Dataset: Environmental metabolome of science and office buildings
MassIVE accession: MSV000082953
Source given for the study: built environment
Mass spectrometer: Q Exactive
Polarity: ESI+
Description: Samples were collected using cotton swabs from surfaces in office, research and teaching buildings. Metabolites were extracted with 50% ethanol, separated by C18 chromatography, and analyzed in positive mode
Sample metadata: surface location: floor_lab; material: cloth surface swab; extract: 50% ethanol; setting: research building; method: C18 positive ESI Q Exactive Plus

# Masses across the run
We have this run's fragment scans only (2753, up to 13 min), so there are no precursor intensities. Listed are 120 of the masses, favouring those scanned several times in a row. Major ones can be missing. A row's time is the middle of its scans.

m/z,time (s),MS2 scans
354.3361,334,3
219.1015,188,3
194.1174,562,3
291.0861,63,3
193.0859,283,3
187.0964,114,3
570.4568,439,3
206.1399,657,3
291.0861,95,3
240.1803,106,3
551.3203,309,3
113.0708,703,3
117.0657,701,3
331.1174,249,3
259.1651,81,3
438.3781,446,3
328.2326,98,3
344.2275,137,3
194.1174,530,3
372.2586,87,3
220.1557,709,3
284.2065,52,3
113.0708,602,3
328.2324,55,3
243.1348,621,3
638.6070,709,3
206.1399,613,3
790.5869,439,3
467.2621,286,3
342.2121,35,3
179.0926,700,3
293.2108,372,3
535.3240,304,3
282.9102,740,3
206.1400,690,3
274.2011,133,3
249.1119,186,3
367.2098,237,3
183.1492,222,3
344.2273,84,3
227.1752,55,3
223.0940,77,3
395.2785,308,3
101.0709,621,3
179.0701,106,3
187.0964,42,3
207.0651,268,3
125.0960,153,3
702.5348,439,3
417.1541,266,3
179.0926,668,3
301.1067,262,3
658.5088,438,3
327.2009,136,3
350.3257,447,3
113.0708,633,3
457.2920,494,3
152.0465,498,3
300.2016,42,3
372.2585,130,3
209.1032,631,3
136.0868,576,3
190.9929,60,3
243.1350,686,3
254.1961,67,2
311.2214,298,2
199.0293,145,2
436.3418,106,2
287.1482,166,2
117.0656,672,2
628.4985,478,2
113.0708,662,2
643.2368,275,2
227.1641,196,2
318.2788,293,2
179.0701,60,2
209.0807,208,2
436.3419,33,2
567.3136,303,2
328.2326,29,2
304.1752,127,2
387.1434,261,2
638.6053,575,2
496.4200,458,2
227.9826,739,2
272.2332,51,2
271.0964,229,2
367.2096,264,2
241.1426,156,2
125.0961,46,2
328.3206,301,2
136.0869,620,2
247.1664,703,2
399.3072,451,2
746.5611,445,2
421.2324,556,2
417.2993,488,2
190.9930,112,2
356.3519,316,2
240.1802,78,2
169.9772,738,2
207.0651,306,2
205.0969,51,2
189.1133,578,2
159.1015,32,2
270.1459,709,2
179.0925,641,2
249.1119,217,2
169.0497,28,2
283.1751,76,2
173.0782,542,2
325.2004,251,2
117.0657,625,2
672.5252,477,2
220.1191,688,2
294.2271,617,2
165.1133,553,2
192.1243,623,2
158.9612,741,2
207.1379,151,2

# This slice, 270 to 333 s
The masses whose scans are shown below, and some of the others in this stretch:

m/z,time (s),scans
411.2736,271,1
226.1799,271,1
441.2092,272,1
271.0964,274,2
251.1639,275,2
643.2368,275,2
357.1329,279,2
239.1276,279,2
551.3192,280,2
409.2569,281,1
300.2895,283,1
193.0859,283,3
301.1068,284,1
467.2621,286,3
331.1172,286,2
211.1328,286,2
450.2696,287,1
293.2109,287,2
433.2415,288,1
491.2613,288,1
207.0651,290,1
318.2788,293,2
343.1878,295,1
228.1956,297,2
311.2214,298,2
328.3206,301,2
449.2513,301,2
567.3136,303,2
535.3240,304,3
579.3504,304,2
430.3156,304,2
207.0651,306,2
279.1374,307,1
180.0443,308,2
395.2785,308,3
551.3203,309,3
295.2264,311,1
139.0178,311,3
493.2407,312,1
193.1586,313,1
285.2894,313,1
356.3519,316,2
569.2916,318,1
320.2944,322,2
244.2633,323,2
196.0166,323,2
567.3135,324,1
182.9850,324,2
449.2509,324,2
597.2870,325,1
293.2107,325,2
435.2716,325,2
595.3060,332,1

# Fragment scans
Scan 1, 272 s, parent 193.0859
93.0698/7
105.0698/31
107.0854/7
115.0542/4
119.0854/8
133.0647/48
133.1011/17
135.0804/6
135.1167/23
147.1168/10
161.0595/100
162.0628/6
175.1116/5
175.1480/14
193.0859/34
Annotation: Ion formula C11H13O3+; adduct and structure open. Confidence 1.00.
Peak formulas, by exact mass:
  93.0698 C7H9+
  105.0698 C8H9+ (loss of C3H4O3)
  107.0854 C8H11+ (loss of C3H2O3)
  115.0542 C9H7+ (loss of C2H6O3)
  119.0854 C9H11+ (loss of C2H2O3)
  133.0647 C9H9O+ (loss of C2H4O2)
  135.0804 C9H11O+ (loss of C2H2O2)
  161.0595 C10H9O2+ (loss of CH4O)
  193.0859 C11H13O3+ (precursor)

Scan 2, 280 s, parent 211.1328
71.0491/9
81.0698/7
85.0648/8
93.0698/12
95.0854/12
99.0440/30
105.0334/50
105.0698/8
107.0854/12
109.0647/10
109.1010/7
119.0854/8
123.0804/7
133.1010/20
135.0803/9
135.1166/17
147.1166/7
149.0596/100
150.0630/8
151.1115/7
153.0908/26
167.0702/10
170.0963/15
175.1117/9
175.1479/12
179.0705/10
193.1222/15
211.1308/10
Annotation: Ion formula C12H19O3+; adduct and structure open. Confidence 1.00.
Peak formulas, by exact mass:
  71.0491 C4H7O+
  81.0698 C6H9+
  85.0648 C5H9O+
  93.0698 C7H9+
  95.0854 C7H11+
  99.0440 C5H7O2+
  105.0334 C7H5O+
  105.0698 C8H9+
  107.0854 C8H11+
  109.0647 C7H9O+
  109.1010 C8H13+
  119.0854 C9H11+ (loss of C3H8O3)
  123.0804 C8H11O+ (loss of C4H8O2)
  133.1010 C10H13+ (loss of C2H6O3)
  135.0803 C9H11O+ (loss of C3H8O2)
  135.1166 C10H15+ (loss of C2H4O3)
  147.1166 C11H15+ (loss of CH2O2 + H2O)
  149.0596 C9H9O2+
  151.1115 C10H15O+ (loss of C2H4O2)
  153.0908 C9H13O2+ (loss of C3H6O)
  167.0702 C9H11O3+ (loss of C3H8)
  175.1117 C12H15O+ (loss of 2 H2O)
  193.1222 C12H17O2+ (loss of H2O)
  211.1308 C12H19O3+ (precursor)

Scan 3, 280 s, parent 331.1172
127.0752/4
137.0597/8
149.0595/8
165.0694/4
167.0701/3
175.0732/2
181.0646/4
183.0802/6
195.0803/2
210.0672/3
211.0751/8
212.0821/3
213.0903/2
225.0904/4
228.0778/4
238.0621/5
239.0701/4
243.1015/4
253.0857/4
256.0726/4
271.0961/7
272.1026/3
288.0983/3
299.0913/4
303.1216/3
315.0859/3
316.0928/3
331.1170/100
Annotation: C18H19O6+; most likely C18H18O6 as [M+H]+. No structure assigned. Confidence 0.90.
Peak formulas, by exact mass:
  127.0752 C7H11O2+
  137.0597 C8H9O2+
  149.0595 C9H9O2+
  165.0694 C13H9+
  167.0701 C9H11O3+
  181.0646 C13H9O+
  183.0802 C13H11O+
  195.0803 C14H11O+
  210.0672 C14H10O2+•
  211.0751 C14H11O2+
  212.0821 C14H12O2+•
  213.0903 C14H13O2+
  225.0904 C15H13O2+
  228.0778 C14H12O3+•
  238.0621 C15H10O3+•
  239.0701 C15H11O3+ (loss of C3H8O3)
  243.1015 C15H15O3+ (loss of C3H4O3)
  253.0857 C16H13O3+ (loss of C2H6O3)
  256.0726 C15H12O4+•
  271.0961 C16H15O4+ (loss of C2H4O2)
  288.0983 C16H16O5+•
  299.0913 C17H15O5+ (loss of CH4O)
  303.1216 C17H19O5+ (loss of CO)
  315.0859 C17H15O6+ (loss of CH4)
  316.0928 C17H16O6+•
  331.1170 C18H19O6+ (precursor)

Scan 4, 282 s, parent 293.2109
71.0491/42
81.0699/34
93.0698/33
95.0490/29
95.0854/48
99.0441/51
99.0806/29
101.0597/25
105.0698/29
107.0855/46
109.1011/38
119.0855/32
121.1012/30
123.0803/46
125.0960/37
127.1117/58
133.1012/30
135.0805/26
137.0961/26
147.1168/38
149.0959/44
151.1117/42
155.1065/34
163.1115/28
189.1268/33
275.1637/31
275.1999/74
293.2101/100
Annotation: C18H29O3+; most likely C18H28O3 as [M+H]+. No structure assigned. Confidence 0.84.
Peak formulas, by exact mass:
  71.0491 C4H7O+
  81.0699 C6H9+
  93.0698 C7H9+
  95.0490 C6H7O+
  95.0854 C7H11+
  99.0441 C5H7O2+
  99.0806 C6H11O+
  101.0597 C5H9O2+
  105.0698 C8H9+
  107.0855 C8H11+
  109.1011 C8H13+
  119.0855 C9H11+
  121.1012 C9H13+
  123.0803 C8H11O+
  125.0960 C8H13O+
  127.1117 C8H15O+
  133.1012 C10H13+
  135.0805 C9H11O+
  137.0961 C9H13O+
  147.1168 C11H15+
  149.0959 C10H13O+
  151.1117 C10H15O+
  155.1065 C9H15O2+
  163.1115 C11H15O+
  189.1268 C13H17O+
  275.1999 C18H27O2+ (loss of H2O)
  293.2101 C18H29O3+ (precursor)

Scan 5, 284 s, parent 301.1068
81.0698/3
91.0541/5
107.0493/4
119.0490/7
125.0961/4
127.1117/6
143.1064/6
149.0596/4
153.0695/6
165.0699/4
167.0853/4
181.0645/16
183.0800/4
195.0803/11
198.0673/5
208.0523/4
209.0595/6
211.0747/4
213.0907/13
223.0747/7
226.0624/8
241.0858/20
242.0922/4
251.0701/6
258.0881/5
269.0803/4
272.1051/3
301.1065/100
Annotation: C17H17O5+; most likely C17H16O5 as [M+H]+. No structure assigned. Confidence 0.84.
Peak formulas, by exact mass:
  81.0698 C6H9+
  91.0541 C7H7+
  107.0493 C7H7O+
  119.0490 C8H7O+
  149.0596 C9H9O2+
  153.0695 C12H9+
  165.0699 C13H9+
  167.0853 C13H11+
  181.0645 C13H9O+
  183.0800 C13H11O+
  195.0803 C14H11O+
  198.0673 C13H10O2+•
  208.0523 C14H8O2+•
  209.0595 C14H9O2+ (loss of C3H8O3)
  211.0747 C14H11O2+ (loss of C3H6O3)
  213.0907 C14H13O2+ (loss of C3H4O3)
  223.0747 C15H11O2+ (loss of C2H6O3)
  226.0624 C14H10O3+•
  241.0858 C15H13O3+ (loss of C2H4O2)
  251.0701 C16H11O3+
  258.0881 C15H14O4+•
  269.0803 C16H13O4+ (loss of CH4O)
  272.1051 C16H16O4+•
  301.1065 C17H17O5+ (precursor)
Candidates for C17H16O5 [M+H]+, with the chance of each:
  COc1cc(C=Cc2cc(C=O)c(O)c(OC)c2)ccc1O, p=0.14
  not listed, p=0.86

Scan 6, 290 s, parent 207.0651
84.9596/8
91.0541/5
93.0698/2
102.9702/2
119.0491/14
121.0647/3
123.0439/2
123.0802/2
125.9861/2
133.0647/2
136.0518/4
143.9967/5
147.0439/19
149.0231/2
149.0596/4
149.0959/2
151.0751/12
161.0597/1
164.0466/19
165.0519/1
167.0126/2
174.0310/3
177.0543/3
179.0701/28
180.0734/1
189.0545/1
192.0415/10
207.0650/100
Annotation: C11H11O4+; most likely C11H10O4 as [M+H]+. No structure assigned. Confidence 0.97.
Peak formulas, by exact mass:
  91.0541 C7H7+
  93.0698 C7H9+
  119.0491 C8H7O+ (loss of C3H4O3)
  121.0647 C8H9O+ (loss of C3H2O3)
  123.0439 C7H7O2+ (loss of C4H4O2)
  123.0802 C8H11O+ (loss of C3O3)
  133.0647 C9H9O+ (loss of C2H2O3)
  136.0518 C8H8O2+•
  147.0439 C9H7O2+ (loss of C2H4O2)
  149.0231 C8H5O3+ (loss of C3H6O)
  149.0596 C9H9O2+ (loss of C2H2O2)
  151.0751 C9H11O2+ (loss of C2O2)
  161.0597 C10H9O2+ (loss of CH2O2)
  164.0466 C9H8O3+•
  174.0310 C10H6O3+•
  177.0543 C10H9O3+ (loss of CH2O)
  179.0701 C10H11O3+ (loss of CO)
  189.0545 C11H9O3+ (loss of H2O)
  192.0415 C10H8O4+•
  207.0650 C11H11O4+ (precursor)

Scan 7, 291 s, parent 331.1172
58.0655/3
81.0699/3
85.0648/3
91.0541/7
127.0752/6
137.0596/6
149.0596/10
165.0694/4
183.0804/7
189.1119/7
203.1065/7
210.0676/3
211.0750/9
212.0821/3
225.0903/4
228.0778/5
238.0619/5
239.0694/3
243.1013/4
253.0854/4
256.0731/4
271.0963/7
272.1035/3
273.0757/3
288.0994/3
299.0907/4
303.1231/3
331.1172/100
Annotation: C18H19O6+; most likely C18H18O6 as [M+H]+. No structure assigned. Confidence 0.80.
Peak formulas, by exact mass:
  81.0699 C6H9+
  85.0648 C5H9O+
  91.0541 C7H7+
  127.0752 C7H11O2+
  137.0596 C8H9O2+
  149.0596 C9H9O2+
  165.0694 C13H9+
  183.0804 C13H11O+
  203.1065 C13H15O2+
  210.0676 C14H10O2+•
  211.0750 C14H11O2+
  212.0821 C14H12O2+•
  225.0903 C15H13O2+
  228.0778 C14H12O3+•
  238.0619 C15H10O3+•
  239.0694 C15H11O3+ (loss of C3H8O3)
  243.1013 C15H15O3+ (loss of C3H4O3)
  253.0854 C16H13O3+ (loss of C2H6O3)
  256.0731 C15H12O4+•
  271.0963 C16H15O4+ (loss of C2H4O2)
  272.1035 C16H16O4+•
  273.0757 C15H13O5+ (loss of C3H6O)
  288.0994 C16H16O5+•
  299.0907 C17H15O5+ (loss of CH4O)
  303.1231 C17H19O5+ (loss of CO)
  331.1172 C18H19O6+ (precursor)

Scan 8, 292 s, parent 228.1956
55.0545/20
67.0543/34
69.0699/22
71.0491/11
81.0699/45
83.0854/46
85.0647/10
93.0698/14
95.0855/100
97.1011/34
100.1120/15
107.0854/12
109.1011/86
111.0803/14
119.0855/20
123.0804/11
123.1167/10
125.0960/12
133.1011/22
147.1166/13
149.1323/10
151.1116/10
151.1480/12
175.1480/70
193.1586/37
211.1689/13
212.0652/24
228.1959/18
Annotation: Ion formula C13H26NO2+; adduct and structure open. Confidence 1.00. Class: Fatty Acyls.
Peak formulas, by exact mass:
  55.0545 C4H7+
  67.0543 C5H7+
  69.0699 C5H9+
  71.0491 C4H7O+
  81.0699 C6H9+
  83.0854 C6H11+
  85.0647 C5H9O+
  93.0698 C7H9+
  95.0855 C7H11+
  97.1011 C7H13+
  100.1120 C6H14N+
  107.0854 C8H11+
  109.1011 C8H13+
  111.0803 C7H11O+
  119.0855 C9H11+
  123.0804 C8H11O+
  123.1167 C9H15+
  125.0960 C8H13O+
  133.1011 C10H13+
  147.1166 C11H15+
  149.1323 C11H17+
  151.1116 C10H15O+
  151.1480 C11H19+ (loss of C2H7NO2)
  175.1480 C13H19+ (loss of 2 H2O + NH3)
  193.1586 C13H21O+ (loss of H2O + NH3)
  211.1689 C13H23O2+ (loss of NH3)
  228.1959 C13H26NO2+ (precursor)

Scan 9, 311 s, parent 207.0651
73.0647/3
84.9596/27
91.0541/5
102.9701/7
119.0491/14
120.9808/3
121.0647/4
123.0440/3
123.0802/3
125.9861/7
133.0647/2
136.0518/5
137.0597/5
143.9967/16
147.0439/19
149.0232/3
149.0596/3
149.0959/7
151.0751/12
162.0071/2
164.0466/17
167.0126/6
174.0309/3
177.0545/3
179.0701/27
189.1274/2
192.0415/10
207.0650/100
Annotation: C11H11O4+; most likely C11H10O4 as [M+H]+. No structure assigned. Confidence 0.96.
Peak formulas, by exact mass:
  91.0541 C7H7+
  119.0491 C8H7O+ (loss of C3H4O3)
  121.0647 C8H9O+ (loss of C3H2O3)
  123.0440 C7H7O2+ (loss of C4H4O2)
  123.0802 C8H11O+ (loss of C3O3)
  133.0647 C9H9O+ (loss of C2H2O3)
  136.0518 C8H8O2+•
  137.0597 C8H9O2+ (loss of C3H2O2)
  147.0439 C9H7O2+ (loss of C2H4O2)
  149.0232 C8H5O3+ (loss of C3H6O)
  149.0596 C9H9O2+ (loss of C2H2O2)
  151.0751 C9H11O2+ (loss of C2O2)
  164.0466 C9H8O3+•
  174.0309 C10H6O3+•
  177.0545 C10H9O3+ (loss of CH2O)
  179.0701 C10H11O3+ (loss of CO)
  192.0415 C10H8O4+•
  207.0650 C11H11O4+ (precursor)

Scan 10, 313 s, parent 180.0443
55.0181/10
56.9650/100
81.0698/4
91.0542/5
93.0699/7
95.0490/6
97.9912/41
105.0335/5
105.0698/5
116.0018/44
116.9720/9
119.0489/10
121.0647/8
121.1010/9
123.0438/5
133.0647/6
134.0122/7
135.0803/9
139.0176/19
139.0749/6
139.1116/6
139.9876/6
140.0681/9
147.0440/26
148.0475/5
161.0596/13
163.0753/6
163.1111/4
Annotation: Low-mass fragments fit 55.0181 C3H3O+.

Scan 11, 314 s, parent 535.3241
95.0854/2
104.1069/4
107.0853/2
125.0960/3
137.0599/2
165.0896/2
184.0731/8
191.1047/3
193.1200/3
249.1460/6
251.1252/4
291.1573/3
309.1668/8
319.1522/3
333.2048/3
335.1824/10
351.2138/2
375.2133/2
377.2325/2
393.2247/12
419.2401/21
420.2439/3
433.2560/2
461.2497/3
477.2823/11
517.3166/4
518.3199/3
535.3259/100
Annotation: Low-mass fragments fit 137.0599 C8H9O2+, 125.0960 C8H13O+, 107.0853 C8H11+, 104.1069 C5H14NO+, 95.0854 C7H11+.

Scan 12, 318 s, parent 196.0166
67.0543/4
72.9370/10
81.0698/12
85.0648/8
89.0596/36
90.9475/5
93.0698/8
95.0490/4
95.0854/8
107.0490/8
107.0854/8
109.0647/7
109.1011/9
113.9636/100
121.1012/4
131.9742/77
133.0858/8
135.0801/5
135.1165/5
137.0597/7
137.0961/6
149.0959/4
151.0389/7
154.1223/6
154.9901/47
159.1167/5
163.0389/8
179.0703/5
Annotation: Reads as iron adduct ion (FeC6H10N3O+). Confidence 0.60.

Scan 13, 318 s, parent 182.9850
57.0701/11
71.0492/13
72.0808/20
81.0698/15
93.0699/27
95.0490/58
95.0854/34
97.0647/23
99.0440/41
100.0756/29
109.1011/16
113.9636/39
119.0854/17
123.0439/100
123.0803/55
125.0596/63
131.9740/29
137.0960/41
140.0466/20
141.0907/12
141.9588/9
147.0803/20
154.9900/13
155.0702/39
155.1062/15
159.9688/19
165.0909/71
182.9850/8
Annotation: Reads as iron adduct ion (FeC5H7N2O2+). This scan alone may not settle the call. Confidence 0.92.

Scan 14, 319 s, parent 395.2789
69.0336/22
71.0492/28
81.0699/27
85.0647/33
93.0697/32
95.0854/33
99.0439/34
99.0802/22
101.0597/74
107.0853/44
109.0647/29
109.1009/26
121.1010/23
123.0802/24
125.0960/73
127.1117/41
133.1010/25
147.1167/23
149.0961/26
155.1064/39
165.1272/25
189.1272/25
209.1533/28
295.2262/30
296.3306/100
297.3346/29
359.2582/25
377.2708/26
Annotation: C23H39O5+; most likely C23H38O5 as [M+H]+. No structure assigned. This scan alone may not settle the call. Confidence 0.77.
Peak formulas, by exact mass:
  69.0336 C4H5O+
  71.0492 C4H7O+
  81.0699 C6H9+
  85.0647 C5H9O+
  93.0697 C7H9+
  95.0854 C7H11+
  99.0439 C5H7O2+
  99.0802 C6H11O+
  101.0597 C5H9O2+
  107.0853 C8H11+
  109.0647 C7H9O+
  109.1009 C8H13+
  121.1010 C9H13+
  123.0802 C8H11O+
  125.0960 C8H13O+
  127.1117 C8H15O+
  133.1010 C10H13+
  147.1167 C11H15+
  149.0961 C10H13O+
  155.1064 C9H15O2+
  165.1272 C11H17O+
  189.1272 C13H17O+
  209.1533 C13H21O2+
  295.2262 C18H31O3+
  359.2582 C23H35O3+ (loss of 2 H2O)

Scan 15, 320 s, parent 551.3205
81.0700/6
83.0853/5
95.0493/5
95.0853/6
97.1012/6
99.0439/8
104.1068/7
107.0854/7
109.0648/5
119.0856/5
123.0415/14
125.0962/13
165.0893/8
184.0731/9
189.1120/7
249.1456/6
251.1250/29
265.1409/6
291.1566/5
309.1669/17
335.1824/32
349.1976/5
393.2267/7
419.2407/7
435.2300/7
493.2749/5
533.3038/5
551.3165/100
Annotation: Tentative composition C28H48NaO9+. This scan alone may not settle the call. Confidence 0.68.
Peak formulas, by exact mass:
  81.0700 C6H9+
  83.0853 C6H11+
  95.0493 C6H7O+
  95.0853 C7H11+
  97.1012 C7H13+
  99.0439 C5H7O2+
  107.0854 C8H11+
  109.0648 C7H9O+
  119.0856 C9H11+
  123.0415 C5H8NaO2+
  125.0962 C8H13O+
  165.0893 C8H14NaO2+
  189.1120 C9H17O4+
  249.1456 C13H22NaO3+
  251.1250 C12H20NaO4+
  265.1409 C13H22NaO4+
  291.1566 C15H24NaO4+
  309.1669 C15H26NaO5+
  335.1824 C17H28NaO5+
  349.1976 C18H30NaO5+
  393.2267 C22H33O6+
  419.2407 C22H36NaO6+
  493.2749 C25H42NaO8+ (loss of C3H6O)
  551.3165 C28H48NaO9+ (precursor)

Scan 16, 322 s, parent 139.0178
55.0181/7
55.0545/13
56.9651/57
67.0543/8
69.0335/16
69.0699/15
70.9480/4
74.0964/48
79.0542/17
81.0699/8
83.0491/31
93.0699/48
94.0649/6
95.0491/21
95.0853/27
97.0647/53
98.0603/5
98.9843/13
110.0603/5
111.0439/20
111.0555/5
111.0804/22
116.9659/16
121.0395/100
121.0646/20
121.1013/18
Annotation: Low-mass fragments fit 55.0545 C4H7+.

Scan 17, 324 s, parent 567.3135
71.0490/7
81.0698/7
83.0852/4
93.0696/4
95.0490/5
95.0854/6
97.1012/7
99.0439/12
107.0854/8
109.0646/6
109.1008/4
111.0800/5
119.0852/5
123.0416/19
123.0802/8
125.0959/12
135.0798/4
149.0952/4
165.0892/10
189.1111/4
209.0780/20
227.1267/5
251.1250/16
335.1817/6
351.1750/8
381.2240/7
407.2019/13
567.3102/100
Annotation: Tentative composition C28H48NaO10+. Confidence 0.59.
Peak formulas, by exact mass:
  71.0490 C4H7O+
  81.0698 C6H9+
  83.0852 C6H11+
  93.0696 C7H9+
  95.0490 C6H7O+
  95.0854 C7H11+
  97.1012 C7H13+
  99.0439 C5H7O2+
  107.0854 C8H11+
  109.0646 C7H9O+
  109.1008 C8H13+
  111.0800 C7H11O+
  119.0852 C9H11+
  123.0416 C5H8NaO2+
  123.0802 C8H11O+
  125.0959 C8H13O+
  135.0798 C9H11O+
  149.0952 C10H13O+
  165.0892 C8H14NaO2+
  189.1111 C9H17O4+
  209.0780 C9H14NaO4+
  227.1267 C12H19O4+
  251.1250 C12H20NaO4+
  335.1817 C17H28NaO5+
  381.2240 C19H34NaO6+
  567.3102 C28H48NaO10+ (precursor)

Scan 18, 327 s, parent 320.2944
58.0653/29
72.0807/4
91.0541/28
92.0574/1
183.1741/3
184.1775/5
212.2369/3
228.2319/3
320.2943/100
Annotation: C21H38NO+; most likely C21H38NO as [M]+. No structure assigned. Confidence 0.94. Class: Benzene and substituted derivatives.
Peak formulas, by exact mass:
  58.0653 C3H8N+
  72.0807 C4H10N+
  91.0541 C7H7+
  183.1741 C12H23O+
  212.2369 C14H30N+
  228.2319 C14H30NO+ (loss of C7H8)
  320.2943 C21H38NO+ (precursor)

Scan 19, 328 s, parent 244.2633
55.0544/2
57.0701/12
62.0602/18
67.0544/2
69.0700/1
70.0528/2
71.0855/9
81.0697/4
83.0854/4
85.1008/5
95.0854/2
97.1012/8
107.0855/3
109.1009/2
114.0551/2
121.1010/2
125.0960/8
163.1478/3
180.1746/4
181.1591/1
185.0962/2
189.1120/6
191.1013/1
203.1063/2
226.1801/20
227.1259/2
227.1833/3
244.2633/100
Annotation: C15H34NO+; most likely C15H33NO as [M+H]+. No structure assigned. Confidence 0.96.
Peak formulas, by exact mass:
  55.0544 C4H7+
  57.0701 C4H9+
  62.0602 C2H8NO+
  67.0544 C5H7+
  69.0700 C5H9+
  71.0855 C5H11+
  81.0697 C6H9+
  83.0854 C6H11+
  85.1008 C6H13+
  95.0854 C7H11+
  97.1012 C7H13+
  109.1009 C8H13+
  244.2633 C15H34NO+ (precursor)
Candidates for C15H33NO [M+H]+, with the chance of each:
  2-(tridecan-2-ylamino)ethanol, CCCCCCCCCCCC(C)NCCO, p=0.23
  not listed, p=0.77

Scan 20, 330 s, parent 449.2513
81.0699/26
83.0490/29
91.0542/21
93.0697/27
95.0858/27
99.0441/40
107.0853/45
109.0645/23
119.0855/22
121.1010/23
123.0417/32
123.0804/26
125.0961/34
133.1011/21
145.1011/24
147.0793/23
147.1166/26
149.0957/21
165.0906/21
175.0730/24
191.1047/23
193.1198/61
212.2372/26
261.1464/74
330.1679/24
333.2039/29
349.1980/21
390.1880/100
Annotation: Low-mass fragments fit 149.0957 C10H13O+, 147.1166 C11H15+, 145.1011 C11H13+, 133.1011 C10H13+, 125.0961 C8H13O+, 123.0804 C8H11O+, 121.1010 C9H13+, 119.0855 C9H11+, 109.0645 C7H9O+, 107.0853 C8H11+, 99.0441 C5H7O2+, 95.0858 C7H11+, 93.0697 C7H9+, 91.0542 C7H7+, 83.0490 C5H7O+, 81.0699 C6H9+.

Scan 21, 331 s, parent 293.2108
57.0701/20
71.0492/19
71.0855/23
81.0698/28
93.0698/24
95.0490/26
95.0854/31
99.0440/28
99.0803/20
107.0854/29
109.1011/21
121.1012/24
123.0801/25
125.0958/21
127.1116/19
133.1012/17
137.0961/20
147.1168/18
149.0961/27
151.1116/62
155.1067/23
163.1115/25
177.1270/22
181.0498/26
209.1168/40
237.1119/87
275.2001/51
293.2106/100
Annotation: Ion formula C18H29O3+; adduct and structure open. Confidence 1.00.
Peak formulas, by exact mass:
  57.0701 C4H9+
  71.0492 C4H7O+
  71.0855 C5H11+
  81.0698 C6H9+
  93.0698 C7H9+
  95.0490 C6H7O+
  95.0854 C7H11+
  99.0440 C5H7O2+
  99.0803 C6H11O+
  107.0854 C8H11+
  109.1011 C8H13+
  121.1012 C9H13+
  123.0801 C8H11O+
  125.0958 C8H13O+
  127.1116 C8H15O+
  133.1012 C10H13+
  137.0961 C9H13O+
  147.1168 C11H15+
  149.0961 C10H13O+
  151.1116 C10H15O+
  155.1067 C9H15O2+
  163.1115 C11H15O+
  177.1270 C12H17O+
  209.1168 C12H17O3+ (loss of C6H12)
  275.2001 C18H27O2+ (loss of H2O)
  293.2106 C18H29O3+ (precursor)

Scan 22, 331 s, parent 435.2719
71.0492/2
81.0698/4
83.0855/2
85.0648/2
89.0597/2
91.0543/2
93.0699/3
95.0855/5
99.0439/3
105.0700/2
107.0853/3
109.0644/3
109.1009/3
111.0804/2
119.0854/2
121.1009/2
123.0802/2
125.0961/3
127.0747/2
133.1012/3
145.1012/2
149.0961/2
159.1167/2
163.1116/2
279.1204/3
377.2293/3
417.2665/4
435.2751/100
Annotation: Tentative composition C25H39O6+. This scan alone may not settle the call. Confidence 0.89.
Peak formulas, by exact mass:
  71.0492 C4H7O+
  81.0698 C6H9+
  83.0855 C6H11+
  85.0648 C5H9O+
  91.0543 C7H7+
  93.0699 C7H9+
  95.0855 C7H11+
  99.0439 C5H7O2+
  105.0700 C8H9+
  107.0853 C8H11+
  109.0644 C7H9O+
  109.1009 C8H13+
  111.0804 C7H11O+
  119.0854 C9H11+
  121.1009 C9H13+
  123.0802 C8H11O+
  125.0961 C8H13O+
  127.0747 C7H11O2+
  133.1012 C10H13+
  145.1012 C11H13+
  149.0961 C10H13O+
  159.1167 C12H15+
  163.1116 C11H15O+
  435.2751 C25H39O6+ (precursor)

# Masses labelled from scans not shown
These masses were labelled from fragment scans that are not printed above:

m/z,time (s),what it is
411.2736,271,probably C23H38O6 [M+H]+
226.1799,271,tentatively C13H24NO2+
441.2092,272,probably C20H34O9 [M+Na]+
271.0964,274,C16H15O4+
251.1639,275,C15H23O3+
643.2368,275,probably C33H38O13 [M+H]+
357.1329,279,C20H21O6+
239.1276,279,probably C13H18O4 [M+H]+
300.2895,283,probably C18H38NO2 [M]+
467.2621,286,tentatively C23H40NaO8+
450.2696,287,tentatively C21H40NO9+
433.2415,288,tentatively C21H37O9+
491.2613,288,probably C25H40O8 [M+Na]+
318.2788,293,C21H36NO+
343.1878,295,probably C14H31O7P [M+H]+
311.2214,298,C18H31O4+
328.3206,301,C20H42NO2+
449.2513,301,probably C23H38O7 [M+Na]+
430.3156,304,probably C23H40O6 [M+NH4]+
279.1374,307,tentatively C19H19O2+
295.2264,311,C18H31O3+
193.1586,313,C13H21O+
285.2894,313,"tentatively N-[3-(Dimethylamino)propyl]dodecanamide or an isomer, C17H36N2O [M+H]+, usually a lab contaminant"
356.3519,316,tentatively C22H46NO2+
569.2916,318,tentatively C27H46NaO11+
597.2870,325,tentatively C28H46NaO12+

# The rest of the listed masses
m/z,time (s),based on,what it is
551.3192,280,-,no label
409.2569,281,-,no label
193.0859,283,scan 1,C11H13O3+
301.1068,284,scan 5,probably C17H16O5 [M+H]+
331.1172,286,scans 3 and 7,probably C18H18O6 [M+H]+
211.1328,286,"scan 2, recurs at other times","C12H19O3+ (perhaps background, or a peak's tail)"
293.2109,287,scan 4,probably C18H28O3 [M+H]+
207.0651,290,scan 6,probably C11H10O4 [M+H]+
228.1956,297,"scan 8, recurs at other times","C13H26NO2+ (perhaps background, or a peak's tail)"
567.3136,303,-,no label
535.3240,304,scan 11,no label
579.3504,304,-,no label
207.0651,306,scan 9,probably C11H10O4 [M+H]+
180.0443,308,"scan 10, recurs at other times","no label (perhaps background, or a peak's tail)"
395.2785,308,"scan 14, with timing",probably [M+H-H2O]+ of the molecule that gives 430.3156 (C23H40O6)
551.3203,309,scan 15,tentatively C28H48NaO9+
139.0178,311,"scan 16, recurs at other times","no label (perhaps background, or a peak's tail)"
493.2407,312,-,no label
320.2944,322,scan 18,probably C21H38NO [M]+
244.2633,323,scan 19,probably C15H33NO [M+H]+
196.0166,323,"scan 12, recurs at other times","probably an iron adduct ion (perhaps background, or a peak's tail)"
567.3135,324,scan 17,tentatively C28H48NaO10+
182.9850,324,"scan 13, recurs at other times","probably an iron adduct ion (perhaps background, or a peak's tail)"
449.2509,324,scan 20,no label
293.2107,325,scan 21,C18H29O3+
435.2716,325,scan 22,tentatively C25H39O6+
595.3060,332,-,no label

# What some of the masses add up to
- At 304 s, 2 masses probably come from one molecule, C23H40O6: 430.3156 [M+NH4]+ and 395.2785 [M+H-H2O]+.